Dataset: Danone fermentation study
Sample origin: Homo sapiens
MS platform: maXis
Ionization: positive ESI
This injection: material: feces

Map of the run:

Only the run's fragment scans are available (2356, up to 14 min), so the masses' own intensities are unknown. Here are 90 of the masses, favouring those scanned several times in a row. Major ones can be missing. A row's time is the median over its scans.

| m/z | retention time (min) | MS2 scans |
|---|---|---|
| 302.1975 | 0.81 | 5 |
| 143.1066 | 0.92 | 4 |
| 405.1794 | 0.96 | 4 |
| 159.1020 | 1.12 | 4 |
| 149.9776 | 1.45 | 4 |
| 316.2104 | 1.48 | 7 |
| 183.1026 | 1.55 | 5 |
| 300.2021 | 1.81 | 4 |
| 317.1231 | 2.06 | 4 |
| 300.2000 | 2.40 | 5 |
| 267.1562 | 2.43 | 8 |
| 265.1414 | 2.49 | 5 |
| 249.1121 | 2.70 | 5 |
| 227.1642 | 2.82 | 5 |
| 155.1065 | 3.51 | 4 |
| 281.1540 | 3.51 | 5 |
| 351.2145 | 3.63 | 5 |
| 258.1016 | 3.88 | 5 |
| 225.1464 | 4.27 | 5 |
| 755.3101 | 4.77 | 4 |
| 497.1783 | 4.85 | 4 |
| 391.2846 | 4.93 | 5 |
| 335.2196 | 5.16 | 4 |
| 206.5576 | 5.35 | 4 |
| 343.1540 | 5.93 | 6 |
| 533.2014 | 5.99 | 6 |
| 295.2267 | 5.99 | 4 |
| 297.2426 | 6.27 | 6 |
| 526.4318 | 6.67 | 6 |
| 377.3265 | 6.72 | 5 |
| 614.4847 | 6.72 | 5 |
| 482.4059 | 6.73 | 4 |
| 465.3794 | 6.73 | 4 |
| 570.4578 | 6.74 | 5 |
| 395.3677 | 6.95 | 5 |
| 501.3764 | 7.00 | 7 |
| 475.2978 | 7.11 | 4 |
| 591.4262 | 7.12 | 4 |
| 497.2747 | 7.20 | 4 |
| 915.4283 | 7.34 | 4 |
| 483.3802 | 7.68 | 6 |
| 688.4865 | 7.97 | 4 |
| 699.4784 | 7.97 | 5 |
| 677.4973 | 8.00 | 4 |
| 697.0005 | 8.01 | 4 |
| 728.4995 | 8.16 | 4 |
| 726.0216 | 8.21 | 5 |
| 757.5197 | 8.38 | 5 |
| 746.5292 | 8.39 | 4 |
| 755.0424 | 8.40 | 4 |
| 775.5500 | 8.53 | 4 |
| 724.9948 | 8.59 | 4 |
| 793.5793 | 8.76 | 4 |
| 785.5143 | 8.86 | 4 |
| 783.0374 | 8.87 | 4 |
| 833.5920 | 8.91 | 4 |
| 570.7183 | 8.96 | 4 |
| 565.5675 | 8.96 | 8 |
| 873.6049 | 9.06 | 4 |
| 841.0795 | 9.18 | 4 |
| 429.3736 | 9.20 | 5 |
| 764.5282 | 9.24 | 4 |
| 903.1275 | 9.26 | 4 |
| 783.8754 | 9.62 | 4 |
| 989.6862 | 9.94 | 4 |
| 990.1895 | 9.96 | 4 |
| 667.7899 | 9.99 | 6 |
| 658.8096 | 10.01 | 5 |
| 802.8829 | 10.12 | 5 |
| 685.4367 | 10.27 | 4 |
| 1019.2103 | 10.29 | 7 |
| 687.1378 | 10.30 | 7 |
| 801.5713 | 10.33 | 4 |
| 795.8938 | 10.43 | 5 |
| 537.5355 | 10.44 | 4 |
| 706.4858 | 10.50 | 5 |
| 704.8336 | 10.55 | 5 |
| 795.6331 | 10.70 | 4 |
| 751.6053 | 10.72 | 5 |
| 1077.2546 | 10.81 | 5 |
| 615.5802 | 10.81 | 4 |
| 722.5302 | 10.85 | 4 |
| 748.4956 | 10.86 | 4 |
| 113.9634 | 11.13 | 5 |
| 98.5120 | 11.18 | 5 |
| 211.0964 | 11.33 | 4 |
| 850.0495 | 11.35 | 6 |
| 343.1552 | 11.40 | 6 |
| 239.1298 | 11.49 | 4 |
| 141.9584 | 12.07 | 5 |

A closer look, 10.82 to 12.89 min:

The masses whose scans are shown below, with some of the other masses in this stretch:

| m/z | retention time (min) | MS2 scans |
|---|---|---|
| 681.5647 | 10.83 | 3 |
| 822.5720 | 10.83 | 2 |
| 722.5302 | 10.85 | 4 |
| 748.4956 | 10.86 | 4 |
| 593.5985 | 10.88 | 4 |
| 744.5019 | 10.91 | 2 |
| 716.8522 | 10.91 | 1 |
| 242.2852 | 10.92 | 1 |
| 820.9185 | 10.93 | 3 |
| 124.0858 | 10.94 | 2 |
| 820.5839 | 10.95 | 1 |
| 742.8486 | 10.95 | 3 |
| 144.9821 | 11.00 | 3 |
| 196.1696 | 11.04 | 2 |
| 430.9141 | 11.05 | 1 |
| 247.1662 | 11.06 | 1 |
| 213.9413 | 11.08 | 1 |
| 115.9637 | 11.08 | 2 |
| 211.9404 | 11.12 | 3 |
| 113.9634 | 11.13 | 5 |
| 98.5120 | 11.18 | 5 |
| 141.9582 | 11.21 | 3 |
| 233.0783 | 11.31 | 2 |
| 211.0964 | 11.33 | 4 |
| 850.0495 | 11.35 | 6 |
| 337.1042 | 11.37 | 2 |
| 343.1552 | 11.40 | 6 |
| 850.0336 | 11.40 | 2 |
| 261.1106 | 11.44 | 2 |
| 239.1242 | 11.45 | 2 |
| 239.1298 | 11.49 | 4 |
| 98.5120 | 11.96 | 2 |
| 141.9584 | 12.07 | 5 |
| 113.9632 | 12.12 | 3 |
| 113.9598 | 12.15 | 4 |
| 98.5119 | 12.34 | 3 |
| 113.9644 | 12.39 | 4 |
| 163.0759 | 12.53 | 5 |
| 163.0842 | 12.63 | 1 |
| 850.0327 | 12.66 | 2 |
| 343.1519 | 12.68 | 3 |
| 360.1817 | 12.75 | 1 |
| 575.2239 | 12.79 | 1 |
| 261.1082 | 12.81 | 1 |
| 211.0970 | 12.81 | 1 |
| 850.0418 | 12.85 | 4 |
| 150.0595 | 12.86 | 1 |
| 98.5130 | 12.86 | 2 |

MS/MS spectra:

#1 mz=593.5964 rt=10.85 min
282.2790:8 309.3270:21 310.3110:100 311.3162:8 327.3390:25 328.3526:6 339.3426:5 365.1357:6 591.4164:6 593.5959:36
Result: Tentatively CCCCCCCCCCCCCCCCCC(=O)NCCNC(=O)CCCCCCCCCCCCCCCCC or a related isomer (C38H76N2O2, [M+H]+). A better scan would help confirm this. (p = 0.64)

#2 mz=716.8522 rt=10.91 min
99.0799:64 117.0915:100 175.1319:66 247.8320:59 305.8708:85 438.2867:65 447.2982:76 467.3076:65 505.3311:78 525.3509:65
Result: Fragments with one fitting formula: 117.0915 C6H13O2+. No confident formula. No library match.

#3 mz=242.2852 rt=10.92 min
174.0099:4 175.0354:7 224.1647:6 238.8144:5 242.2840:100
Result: Best ion formula, uncertain: C16H36N+. A better scan would help confirm this.

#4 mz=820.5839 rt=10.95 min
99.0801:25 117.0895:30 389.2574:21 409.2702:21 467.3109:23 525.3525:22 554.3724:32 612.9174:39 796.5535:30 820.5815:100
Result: Best ion formula, uncertain: C47H83NO8P+.

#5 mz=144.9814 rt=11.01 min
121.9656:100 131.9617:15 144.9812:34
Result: Likely inorganic or metal-containing ion. (p = 0.80)

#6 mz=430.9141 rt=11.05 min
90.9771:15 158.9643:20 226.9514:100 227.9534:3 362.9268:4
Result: Likely salt cluster ion. (p = 0.80)

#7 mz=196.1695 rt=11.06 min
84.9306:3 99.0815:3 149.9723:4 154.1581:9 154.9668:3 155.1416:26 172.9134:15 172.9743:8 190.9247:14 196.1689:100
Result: Losses from the precursor: C2H2O to 154.1581. Best ion formula, uncertain: C12H22NO+.

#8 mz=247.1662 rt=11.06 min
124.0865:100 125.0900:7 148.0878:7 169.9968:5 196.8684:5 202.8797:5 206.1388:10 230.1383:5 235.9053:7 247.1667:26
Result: The ion is C12H19N6+. A better scan would help confirm this. (p = 0.97)

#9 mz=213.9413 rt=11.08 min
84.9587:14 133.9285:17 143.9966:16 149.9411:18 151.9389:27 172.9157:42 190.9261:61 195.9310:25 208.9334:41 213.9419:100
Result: Likely inorganic or metal-containing ion. (p = 0.65)

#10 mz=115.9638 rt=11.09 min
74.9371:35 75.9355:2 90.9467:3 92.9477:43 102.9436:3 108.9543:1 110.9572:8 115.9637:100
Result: Likely inorganic or metal-containing ion. (p = 0.80)

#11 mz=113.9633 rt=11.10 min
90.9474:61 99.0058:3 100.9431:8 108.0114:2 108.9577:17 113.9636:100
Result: Likely inorganic or metal-containing ion. (p = 0.80)

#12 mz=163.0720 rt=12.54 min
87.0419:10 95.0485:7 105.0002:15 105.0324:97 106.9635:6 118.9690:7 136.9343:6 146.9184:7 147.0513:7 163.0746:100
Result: No confident formula. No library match.

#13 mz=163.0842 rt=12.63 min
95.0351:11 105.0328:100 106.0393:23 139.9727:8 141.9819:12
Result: Fragments with one fitting formula: 106.0393 C5H4N3+, 95.0351 C3H3N4+. No confident formula. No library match.

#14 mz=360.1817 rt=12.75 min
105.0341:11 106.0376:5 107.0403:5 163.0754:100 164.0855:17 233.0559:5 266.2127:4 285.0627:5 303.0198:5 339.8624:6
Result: [M+NH4]+ of C20H22O5; probably Di(propylene glycol) dibenzoate, CC(COCC(C)OC(=O)c1ccccc1)OC(=O)c1ccccc1 or a near isomer. (p = 0.71). Likely class: Benzene and substituted derivatives. A better scan would help confirm this.
Structure candidates for C20H22O5 [M+NH4]+, most likely first:
- Di(propylene glycol) dibenzoate, CC(COCC(C)OC(=O)c1ccccc1)OC(=O)c1ccccc1 (0.41)
- 2-(2-benzoyloxypropoxy)propyl benzoate, CC(COC(=O)c1ccccc1)OCC(C)OC(=O)c1ccccc1 (0.15)
- 2-(1-benzoyloxypropan-2-yloxy)propyl benzoate, CC(COC(=O)c1ccccc1)OC(C)COC(=O)c1ccccc1 (0.07)
- 3-(3-benzoyloxypropoxy)propyl benzoate, O=C(OCCCOCCCOC(=O)c1ccccc1)c1ccccc1 (0.05)
- not listed (0.32)

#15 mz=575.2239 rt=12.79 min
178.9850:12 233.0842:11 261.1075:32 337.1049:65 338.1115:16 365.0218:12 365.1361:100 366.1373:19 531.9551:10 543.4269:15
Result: Likely formula C31H36O9 ([M+Na]+, ion C31H36NaO9+). A better scan would help confirm this. (p = 0.74)

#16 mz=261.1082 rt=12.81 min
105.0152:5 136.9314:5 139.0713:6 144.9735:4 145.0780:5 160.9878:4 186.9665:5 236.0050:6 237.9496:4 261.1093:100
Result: Best ion formula, uncertain: C13H18NaO4+. This ion alone may not settle the call.

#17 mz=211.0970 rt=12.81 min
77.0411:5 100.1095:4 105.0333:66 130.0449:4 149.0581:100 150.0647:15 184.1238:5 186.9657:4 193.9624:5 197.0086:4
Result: The ion is C11H15O4+. A better scan would help confirm this. Much of the strong signal is not assigned to this ion.

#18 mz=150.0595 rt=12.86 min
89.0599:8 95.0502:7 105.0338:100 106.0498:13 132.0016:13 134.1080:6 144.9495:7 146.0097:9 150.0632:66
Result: Fragments with one fitting formula: 89.0599 C4H9O2+. No confident formula. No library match.

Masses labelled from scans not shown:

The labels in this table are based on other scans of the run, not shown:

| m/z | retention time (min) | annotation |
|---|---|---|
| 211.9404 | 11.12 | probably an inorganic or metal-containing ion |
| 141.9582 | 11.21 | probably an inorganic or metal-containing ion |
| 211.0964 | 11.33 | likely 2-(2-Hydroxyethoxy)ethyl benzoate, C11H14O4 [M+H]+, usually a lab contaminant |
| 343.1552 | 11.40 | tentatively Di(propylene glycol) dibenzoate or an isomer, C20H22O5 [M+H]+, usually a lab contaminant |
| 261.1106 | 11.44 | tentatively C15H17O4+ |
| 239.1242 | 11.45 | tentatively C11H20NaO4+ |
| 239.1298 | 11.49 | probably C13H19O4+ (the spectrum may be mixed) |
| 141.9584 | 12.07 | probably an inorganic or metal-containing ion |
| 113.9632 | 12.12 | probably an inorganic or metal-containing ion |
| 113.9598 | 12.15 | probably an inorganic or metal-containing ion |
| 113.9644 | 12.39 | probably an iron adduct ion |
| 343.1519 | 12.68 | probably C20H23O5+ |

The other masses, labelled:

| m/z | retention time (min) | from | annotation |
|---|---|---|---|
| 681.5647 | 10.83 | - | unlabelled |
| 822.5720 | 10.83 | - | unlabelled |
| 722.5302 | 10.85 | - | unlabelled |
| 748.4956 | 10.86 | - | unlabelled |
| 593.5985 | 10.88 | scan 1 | tentatively CCCCCCCCCCCCCCCCCC(=O)NCCNC(=O)CCCCCCCCCCCCCCCCC or an isomer, C38H76N2O2 [M+H]+, usually a lab contaminant |
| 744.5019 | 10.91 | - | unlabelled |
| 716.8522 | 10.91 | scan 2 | unlabelled |
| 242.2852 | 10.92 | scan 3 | tentatively C16H36N+ |
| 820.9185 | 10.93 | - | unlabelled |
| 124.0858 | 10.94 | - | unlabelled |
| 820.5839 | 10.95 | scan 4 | tentatively C47H83NO8P+ |
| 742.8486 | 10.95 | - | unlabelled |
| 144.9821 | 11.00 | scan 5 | probably an inorganic or metal-containing ion |
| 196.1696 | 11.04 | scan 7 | tentatively C12H22NO+ |
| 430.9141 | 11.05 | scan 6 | probably a salt cluster ion |
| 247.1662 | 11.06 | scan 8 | probably C12H19N6+ |
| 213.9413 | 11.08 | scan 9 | probably an inorganic or metal-containing ion |
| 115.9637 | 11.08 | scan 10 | probably an inorganic or metal-containing ion |
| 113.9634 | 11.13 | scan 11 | probably an inorganic or metal-containing ion |
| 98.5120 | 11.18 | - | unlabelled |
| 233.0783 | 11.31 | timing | probably [M+Na]+ of the molecule that gives 211.0964 (likely 2-(2-Hydroxyethoxy)ethyl benzoate), usually a lab contaminant |
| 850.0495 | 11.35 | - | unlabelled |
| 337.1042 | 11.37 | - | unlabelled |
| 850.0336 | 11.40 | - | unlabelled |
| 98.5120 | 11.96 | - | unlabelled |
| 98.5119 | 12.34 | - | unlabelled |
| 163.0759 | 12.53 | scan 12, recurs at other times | unlabelled (perhaps background, or a peak's tail) |
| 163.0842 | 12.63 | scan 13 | unlabelled |
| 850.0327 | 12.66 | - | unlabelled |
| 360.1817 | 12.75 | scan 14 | likely Di(propylene glycol) dibenzoate or an isomer, C20H22O5 [M+NH4]+, usually a lab contaminant |
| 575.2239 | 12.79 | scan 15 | probably C31H36O9 [M+Na]+ |
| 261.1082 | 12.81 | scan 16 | tentatively C13H18NaO4+ |
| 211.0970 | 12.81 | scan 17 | probably C11H15O4+ (the spectrum may be mixed) |
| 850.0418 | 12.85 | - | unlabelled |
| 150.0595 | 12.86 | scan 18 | unlabelled |
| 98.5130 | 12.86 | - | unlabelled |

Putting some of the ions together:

- At 11.33 min, 2 masses probably come from one molecule, likely 2-(2-Hydroxyethoxy)ethyl benzoate (C11H14O4), usually a lab contaminant: 211.0964 [M+H]+ and 233.0783 [M+Na]+.